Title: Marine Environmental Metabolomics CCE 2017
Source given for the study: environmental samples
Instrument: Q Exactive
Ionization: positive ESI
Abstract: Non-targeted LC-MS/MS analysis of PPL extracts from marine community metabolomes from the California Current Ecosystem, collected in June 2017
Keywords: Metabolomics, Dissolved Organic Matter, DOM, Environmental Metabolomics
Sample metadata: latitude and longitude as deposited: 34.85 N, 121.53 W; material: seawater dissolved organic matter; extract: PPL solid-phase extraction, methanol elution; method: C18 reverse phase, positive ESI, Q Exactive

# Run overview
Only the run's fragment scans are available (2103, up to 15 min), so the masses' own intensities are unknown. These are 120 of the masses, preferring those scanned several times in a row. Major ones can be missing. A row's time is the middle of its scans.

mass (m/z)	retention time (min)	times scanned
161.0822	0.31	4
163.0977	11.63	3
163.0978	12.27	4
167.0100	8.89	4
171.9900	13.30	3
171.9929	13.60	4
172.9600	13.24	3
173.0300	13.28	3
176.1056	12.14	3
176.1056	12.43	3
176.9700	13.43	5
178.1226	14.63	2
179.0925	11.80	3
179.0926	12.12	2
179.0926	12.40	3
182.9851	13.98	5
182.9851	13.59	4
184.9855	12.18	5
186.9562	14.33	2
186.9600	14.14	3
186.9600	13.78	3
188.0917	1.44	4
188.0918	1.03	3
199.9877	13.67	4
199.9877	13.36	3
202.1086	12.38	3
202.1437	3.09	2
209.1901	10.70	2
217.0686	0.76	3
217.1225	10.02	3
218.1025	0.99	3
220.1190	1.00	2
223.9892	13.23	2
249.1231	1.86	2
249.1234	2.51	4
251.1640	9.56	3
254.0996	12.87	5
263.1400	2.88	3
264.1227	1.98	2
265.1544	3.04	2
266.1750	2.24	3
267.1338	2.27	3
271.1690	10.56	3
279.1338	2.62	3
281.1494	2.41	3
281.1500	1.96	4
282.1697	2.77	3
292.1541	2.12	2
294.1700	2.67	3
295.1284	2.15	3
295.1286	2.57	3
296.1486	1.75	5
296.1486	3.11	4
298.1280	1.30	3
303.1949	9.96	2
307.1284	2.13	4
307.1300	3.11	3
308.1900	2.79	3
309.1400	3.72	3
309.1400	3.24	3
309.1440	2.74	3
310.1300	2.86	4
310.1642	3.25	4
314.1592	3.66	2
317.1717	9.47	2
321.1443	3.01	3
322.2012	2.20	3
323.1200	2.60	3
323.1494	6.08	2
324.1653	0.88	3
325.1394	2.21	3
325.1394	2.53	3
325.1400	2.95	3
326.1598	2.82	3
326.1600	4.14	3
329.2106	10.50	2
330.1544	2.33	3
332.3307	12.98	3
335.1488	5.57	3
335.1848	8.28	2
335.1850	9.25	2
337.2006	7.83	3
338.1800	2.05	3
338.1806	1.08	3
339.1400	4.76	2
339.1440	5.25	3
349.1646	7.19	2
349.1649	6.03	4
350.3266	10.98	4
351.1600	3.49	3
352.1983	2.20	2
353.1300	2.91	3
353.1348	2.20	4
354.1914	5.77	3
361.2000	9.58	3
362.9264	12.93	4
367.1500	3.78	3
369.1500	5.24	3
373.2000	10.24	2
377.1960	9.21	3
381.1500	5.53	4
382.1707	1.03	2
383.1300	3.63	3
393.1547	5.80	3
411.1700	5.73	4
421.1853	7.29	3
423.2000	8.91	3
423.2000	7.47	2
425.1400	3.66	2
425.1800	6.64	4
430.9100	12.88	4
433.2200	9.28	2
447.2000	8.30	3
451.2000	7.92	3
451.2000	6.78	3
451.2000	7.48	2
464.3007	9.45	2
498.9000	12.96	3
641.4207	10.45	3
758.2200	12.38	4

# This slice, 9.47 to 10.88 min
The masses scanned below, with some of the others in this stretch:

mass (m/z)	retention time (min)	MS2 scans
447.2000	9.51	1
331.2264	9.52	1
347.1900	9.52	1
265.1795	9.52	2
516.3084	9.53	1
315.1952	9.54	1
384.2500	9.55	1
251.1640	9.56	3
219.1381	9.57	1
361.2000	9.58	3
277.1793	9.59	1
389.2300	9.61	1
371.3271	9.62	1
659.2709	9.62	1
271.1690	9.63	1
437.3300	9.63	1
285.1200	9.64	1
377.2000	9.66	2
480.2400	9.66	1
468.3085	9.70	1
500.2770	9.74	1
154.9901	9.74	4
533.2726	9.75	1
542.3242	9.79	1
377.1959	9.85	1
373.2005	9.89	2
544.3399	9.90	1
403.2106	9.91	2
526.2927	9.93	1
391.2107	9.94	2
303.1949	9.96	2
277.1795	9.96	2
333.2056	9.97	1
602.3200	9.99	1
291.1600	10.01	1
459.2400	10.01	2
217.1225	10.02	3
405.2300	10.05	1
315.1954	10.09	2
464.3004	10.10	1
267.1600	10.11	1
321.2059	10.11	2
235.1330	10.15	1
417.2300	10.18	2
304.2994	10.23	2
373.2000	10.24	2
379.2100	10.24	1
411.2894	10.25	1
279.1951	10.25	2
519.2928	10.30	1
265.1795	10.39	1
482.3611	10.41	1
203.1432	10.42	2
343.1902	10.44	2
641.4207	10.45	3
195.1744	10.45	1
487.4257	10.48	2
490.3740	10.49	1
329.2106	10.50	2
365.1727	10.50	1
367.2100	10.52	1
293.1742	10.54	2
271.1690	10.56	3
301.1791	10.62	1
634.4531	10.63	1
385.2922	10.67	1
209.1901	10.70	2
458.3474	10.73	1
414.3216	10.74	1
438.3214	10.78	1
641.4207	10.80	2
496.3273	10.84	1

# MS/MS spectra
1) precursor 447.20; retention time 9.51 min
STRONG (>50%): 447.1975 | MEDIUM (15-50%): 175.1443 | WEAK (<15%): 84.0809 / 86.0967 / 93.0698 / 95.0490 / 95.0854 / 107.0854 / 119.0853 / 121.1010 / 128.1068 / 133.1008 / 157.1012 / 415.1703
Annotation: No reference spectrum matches. No confident formula. Low-mass fragments fit 133.1008 C10H13+, 121.1010 C9H13+, 119.0853 C9H11+, 107.0854 C8H11+, 95.0854 C7H11+, 93.0698 C7H9+, 86.0967 C5H12N+, 84.0809 C5H10N+.

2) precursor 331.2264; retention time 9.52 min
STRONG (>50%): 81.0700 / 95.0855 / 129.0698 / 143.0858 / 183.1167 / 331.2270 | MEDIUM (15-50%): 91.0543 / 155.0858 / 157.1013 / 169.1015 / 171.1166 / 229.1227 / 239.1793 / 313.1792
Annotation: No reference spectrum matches. No confident formula. Low-mass fragments fit 171.1166 C13H15+, 169.1015 C13H13+, 155.0858 C12H11+, 143.0858 C11H11+, 129.0698 C10H9+, 95.0855 C7H11+, 91.0543 C7H7+, 81.0700 C6H9+.

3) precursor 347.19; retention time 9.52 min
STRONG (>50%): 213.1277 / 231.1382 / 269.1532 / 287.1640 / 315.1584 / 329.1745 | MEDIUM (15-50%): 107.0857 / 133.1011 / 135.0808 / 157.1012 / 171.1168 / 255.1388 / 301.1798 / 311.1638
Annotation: Reads as calcium adduct ion (CaC16H34NO2Cl+).

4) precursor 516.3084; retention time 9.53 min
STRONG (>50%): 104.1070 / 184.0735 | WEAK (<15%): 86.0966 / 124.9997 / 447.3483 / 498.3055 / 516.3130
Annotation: Level 3: LPC 18:4 | C26H46NO7P | [M+H]+.
Assigned peaks:
516.3130 = precursor
184.0735 = C5H15NO4P+
124.9997 = C2H6O4P+
104.1070 = C5H14NO+
86.0966 = C5H12N+

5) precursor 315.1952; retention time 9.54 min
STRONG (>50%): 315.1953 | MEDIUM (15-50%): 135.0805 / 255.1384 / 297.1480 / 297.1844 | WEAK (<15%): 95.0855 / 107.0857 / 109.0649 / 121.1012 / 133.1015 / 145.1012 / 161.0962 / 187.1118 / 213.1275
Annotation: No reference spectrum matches. No confident formula. Low-mass fragments fit 135.0805 C9H11O+, 133.1015 C10H13+, 121.1012 C9H13+, 109.0649 C7H9O+, 107.0857 C8H11+, 95.0855 C7H11+.

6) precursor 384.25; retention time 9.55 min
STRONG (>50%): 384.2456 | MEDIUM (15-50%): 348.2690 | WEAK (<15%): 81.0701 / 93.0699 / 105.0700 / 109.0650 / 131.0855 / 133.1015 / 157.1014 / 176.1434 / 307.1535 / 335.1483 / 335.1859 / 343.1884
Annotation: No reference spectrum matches. No confident formula. Low-mass fragments fit 133.1015 C10H13+, 131.0855 C10H11+, 109.0650 C7H9O+, 105.0700 C8H9+, 93.0699 C7H9+, 81.0701 C6H9+.

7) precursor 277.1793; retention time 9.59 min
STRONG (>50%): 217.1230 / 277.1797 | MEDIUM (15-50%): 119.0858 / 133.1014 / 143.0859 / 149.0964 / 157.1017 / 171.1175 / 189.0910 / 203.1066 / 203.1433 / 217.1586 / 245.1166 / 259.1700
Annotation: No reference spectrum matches. No confident formula. Low-mass fragments fit 171.1175 C13H15+, 149.0964 C10H13O+, 143.0859 C11H11+, 133.1014 C10H13+, 119.0858 C9H11+.

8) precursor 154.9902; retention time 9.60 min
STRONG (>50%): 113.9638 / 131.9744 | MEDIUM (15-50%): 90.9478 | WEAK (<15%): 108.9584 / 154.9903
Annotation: Reads as iron adduct ion (FeC4H7N2O+).

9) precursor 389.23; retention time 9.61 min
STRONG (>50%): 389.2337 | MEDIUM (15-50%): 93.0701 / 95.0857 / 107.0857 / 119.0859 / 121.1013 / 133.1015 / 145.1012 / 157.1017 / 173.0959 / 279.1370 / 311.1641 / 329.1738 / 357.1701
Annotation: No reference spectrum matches. No confident formula. Low-mass fragments fit 133.1015 C10H13+, 121.1013 C9H13+, 119.0859 C9H11+, 107.0857 C8H11+, 95.0857 C7H11+, 93.0701 C7H9+.

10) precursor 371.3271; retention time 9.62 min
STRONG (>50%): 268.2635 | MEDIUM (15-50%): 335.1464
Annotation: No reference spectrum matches. No confident formula.

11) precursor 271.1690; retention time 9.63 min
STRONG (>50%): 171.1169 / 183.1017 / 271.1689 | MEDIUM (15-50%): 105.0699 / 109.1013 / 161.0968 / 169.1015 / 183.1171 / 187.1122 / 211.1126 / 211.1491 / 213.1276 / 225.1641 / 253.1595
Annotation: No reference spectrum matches. No confident formula. Low-mass fragments fit 171.1169 C13H15+, 169.1015 C13H13+, 109.1013 C8H13+, 105.0699 C8H9+.

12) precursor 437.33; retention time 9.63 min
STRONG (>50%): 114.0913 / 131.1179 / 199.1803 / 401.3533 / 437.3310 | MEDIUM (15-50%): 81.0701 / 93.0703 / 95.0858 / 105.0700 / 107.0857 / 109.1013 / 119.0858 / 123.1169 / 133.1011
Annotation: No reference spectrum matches. No confident formula. Low-mass fragments fit 133.1011 C10H13+, 131.1179 C6H15N2O+, 123.1169 C9H15+, 119.0858 C9H11+, 114.0913 C6H12NO+, 109.1013 C8H13+, 107.0857 C8H11+, 105.0700 C8H9+, 95.0858 C7H11+, 93.0703 C7H9+, 81.0701 C6H9+.

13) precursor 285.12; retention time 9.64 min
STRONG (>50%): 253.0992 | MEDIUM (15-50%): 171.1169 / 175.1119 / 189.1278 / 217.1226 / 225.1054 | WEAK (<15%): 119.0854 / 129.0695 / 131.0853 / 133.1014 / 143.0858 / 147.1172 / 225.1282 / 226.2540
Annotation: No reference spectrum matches. No confident formula. Low-mass fragments fit 147.1172 C11H15+, 143.0858 C11H11+, 133.1014 C10H13+, 131.0853 C10H11+, 129.0695 C10H9+, 119.0854 C9H11+.

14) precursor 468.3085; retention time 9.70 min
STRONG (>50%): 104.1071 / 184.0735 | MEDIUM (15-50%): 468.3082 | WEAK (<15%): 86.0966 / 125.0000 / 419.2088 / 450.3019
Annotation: LPC 14:0, C22H46NO7P, [M+H]+; lysophosphatidylcholine by its class-specific fragments.
Assigned peaks:
468.3082 = precursor
184.0735 = C5H15NO4P+
125.0000 = C2H6O4P+
104.1071 = C5H14NO+
86.0966 = C5H12N+

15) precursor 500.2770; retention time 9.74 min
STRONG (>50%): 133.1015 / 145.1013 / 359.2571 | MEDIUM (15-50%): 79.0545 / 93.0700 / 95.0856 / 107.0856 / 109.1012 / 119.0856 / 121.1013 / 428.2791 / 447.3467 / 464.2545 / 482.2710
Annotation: [M+H]+ of LPE 20:5, C25H42NO7P (rule-based lipid annotation).
Assigned peaks:
464.2545 = C25H39NO5P+
359.2571 = C23H35O3+
133.1015 = C10H13+
121.1013 = C9H13+
119.0856 = C9H11+
109.1012 = C8H13+
107.0856 = C8H11+
95.0856 = C7H11+
93.0700 = C7H9+
79.0545 = C6H7+

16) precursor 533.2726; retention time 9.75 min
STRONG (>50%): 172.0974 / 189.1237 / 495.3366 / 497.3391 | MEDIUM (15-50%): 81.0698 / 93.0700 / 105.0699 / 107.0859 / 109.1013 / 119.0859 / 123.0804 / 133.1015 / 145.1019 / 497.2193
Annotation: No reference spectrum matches. No confident formula. Low-mass fragments fit 172.0974 C8H14NO3+, 133.1015 C10H13+, 119.0859 C9H11+, 109.1013 C8H13+, 107.0859 C8H11+, 105.0699 C8H9+, 93.0700 C7H9+, 81.0698 C6H9+.

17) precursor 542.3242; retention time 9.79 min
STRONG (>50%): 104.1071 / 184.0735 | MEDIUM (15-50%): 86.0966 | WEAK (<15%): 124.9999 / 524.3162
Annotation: Lipid: LPC 20:5 (C28H48NO7P, [M+H]+).
Assigned peaks:
524.3162 = C28H47NO6P+
184.0735 = C5H15NO4P+
124.9999 = C2H6O4P+
104.1071 = C5H14NO+
86.0966 = C5H12N+

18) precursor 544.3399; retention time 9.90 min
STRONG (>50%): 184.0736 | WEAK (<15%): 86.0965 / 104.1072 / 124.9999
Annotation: Fragments are those of a lysophosphatidylcholine. Mass fits LPC 20:4, C28H50NO7P, as [M+H]+.
Assigned peaks:
184.0736 = C5H15NO4P+
124.9999 = C2H6O4P+
104.1072 = C5H14NO+
86.0965 = C5H12N+

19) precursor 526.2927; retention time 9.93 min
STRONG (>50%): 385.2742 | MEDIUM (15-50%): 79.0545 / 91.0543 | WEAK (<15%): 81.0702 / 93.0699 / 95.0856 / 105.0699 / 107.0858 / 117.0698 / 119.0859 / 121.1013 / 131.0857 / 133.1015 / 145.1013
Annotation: LPE 22:6, C27H44NO7P, [M+H]+; lysophosphatidylethanolamine by its class-specific fragments.
Assigned peaks:
385.2742 = C25H37O3+
133.1015 = C10H13+
131.0857 = C10H11+
121.1013 = C9H13+
119.0859 = C9H11+
117.0698 = C9H9+
107.0858 = C8H11+
105.0699 = C8H9+
95.0856 = C7H11+
93.0699 = C7H9+
91.0543 = C7H7+
81.0702 = C6H9+
79.0545 = C6H7+

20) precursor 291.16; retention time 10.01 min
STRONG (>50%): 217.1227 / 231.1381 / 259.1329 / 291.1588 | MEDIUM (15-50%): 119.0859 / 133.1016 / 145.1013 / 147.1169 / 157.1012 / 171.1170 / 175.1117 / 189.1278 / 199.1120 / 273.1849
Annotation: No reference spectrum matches. No confident formula. Low-mass fragments fit 171.1170 C13H15+, 147.1169 C11H15+, 133.1016 C10H13+, 119.0859 C9H11+.

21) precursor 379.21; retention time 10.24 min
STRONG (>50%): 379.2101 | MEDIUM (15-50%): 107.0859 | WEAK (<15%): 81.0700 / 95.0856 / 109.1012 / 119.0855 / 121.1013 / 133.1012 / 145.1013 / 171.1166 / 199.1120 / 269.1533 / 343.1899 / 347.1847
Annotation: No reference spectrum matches. No confident formula. Low-mass fragments fit 171.1166 C13H15+, 133.1012 C10H13+, 121.1013 C9H13+, 119.0855 C9H11+, 109.1012 C8H13+, 107.0859 C8H11+, 95.0856 C7H11+, 81.0700 C6H9+.

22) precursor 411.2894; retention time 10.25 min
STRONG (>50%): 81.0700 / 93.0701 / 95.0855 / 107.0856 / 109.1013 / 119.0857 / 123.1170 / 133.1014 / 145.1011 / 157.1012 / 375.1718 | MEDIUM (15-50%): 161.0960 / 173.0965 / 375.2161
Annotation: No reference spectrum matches. No confident formula. Low-mass fragments fit 133.1014 C10H13+, 123.1170 C9H15+, 119.0857 C9H11+, 109.1013 C8H13+, 107.0856 C8H11+, 95.0855 C7H11+, 93.0701 C7H9+, 81.0700 C6H9+.

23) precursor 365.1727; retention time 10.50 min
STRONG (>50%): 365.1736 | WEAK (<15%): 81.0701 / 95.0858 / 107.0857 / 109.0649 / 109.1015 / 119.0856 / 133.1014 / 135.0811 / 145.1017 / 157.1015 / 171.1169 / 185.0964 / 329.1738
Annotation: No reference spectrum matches. No confident formula. Low-mass fragments fit 171.1169 C13H15+, 135.0811 C9H11O+, 133.1014 C10H13+, 119.0856 C9H11+, 109.1015 C8H13+, 109.0649 C7H9O+, 107.0857 C8H11+, 95.0858 C7H11+, 81.0701 C6H9+.

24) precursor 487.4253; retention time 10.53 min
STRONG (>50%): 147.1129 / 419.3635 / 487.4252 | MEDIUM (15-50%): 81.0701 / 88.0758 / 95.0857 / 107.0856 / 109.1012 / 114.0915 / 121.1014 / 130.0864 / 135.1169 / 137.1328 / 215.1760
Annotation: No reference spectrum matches. No confident formula. Low-mass fragments fit 147.1129 C6H15N2O2+, 137.1328 C10H17+, 135.1169 C10H15+, 130.0864 C6H12NO2+, 121.1014 C9H13+, 114.0915 C6H12NO+, 109.1012 C8H13+, 107.0856 C8H11+, 95.0857 C7H11+, 88.0758 C4H10NO+, 81.0701 C6H9+.

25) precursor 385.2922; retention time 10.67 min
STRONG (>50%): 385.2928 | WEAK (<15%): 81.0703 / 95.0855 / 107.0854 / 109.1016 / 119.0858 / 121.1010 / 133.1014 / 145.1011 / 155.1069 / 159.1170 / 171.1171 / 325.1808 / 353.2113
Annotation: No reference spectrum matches. No confident formula. Low-mass fragments fit 171.1171 C13H15+, 159.1170 C12H15+, 155.1069 C9H15O2+, 133.1014 C10H13+, 121.1010 C9H13+, 119.0858 C9H11+, 109.1016 C8H13+, 107.0854 C8H11+, 95.0855 C7H11+, 81.0703 C6H9+.

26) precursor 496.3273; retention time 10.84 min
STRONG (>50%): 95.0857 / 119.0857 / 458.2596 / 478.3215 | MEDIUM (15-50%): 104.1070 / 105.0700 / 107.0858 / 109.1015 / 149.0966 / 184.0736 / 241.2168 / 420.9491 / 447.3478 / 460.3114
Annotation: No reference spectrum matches. No confident formula. Low-mass fragments fit 149.0966 C10H13O+, 119.0857 C9H11+, 109.1015 C8H13+, 107.0858 C8H11+, 105.0700 C8H9+, 104.1070 C5H14NO+, 95.0857 C7H11+.

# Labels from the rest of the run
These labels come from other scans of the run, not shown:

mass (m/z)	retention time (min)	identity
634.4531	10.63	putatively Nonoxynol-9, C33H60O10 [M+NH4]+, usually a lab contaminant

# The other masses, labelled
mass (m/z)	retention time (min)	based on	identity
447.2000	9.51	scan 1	not assigned
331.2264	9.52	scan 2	not assigned
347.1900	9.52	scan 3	probably a calcium adduct ion
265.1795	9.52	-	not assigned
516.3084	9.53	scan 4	LPC 18:4, C26H46NO7P [M+H]+
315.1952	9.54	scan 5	not assigned
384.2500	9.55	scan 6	not assigned
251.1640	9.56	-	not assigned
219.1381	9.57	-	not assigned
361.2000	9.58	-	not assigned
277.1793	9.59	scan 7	not assigned
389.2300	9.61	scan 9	not assigned
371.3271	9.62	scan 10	not assigned
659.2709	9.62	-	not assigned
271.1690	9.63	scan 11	not assigned
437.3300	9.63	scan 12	not assigned
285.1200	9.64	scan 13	not assigned
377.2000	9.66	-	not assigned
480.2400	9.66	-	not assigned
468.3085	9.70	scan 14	LPC 14:0, C22H46NO7P [M+H]+
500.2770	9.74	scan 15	LPE 20:5, C25H42NO7P [M+H]+
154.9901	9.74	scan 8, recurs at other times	probably an iron adduct ion (perhaps background, or a peak's tail)
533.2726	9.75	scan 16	not assigned
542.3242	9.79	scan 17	LPC 20:5, C28H48NO7P [M+H]+
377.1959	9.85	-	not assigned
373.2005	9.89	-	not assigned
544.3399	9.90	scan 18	LPC 20:4, C28H50NO7P [M+H]+
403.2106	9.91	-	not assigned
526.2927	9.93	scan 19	LPE 22:6, C27H44NO7P [M+H]+
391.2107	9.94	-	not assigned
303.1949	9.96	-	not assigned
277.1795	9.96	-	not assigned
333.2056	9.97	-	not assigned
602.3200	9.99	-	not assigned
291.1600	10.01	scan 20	not assigned
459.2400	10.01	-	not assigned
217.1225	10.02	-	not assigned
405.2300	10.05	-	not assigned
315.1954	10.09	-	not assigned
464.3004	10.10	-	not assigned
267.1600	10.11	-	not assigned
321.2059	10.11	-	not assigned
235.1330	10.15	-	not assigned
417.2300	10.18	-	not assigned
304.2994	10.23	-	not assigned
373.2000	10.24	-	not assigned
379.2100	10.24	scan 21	not assigned
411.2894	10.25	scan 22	not assigned
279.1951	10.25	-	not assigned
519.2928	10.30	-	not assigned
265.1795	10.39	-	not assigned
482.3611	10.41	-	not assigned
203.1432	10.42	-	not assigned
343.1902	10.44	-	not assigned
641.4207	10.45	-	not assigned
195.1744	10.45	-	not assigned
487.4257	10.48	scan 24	not assigned
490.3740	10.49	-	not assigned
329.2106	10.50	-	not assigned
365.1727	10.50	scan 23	not assigned
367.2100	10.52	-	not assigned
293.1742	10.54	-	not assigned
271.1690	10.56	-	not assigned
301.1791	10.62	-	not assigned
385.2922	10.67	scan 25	not assigned
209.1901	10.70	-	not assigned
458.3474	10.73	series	likely a PEG-type polymer or detergent, one of a series 44.026 Da apart in neutral mass
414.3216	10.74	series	likely a PEG-type polymer or detergent, one of a series 44.026 Da apart in neutral mass
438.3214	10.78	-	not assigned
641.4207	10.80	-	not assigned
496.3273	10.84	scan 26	not assigned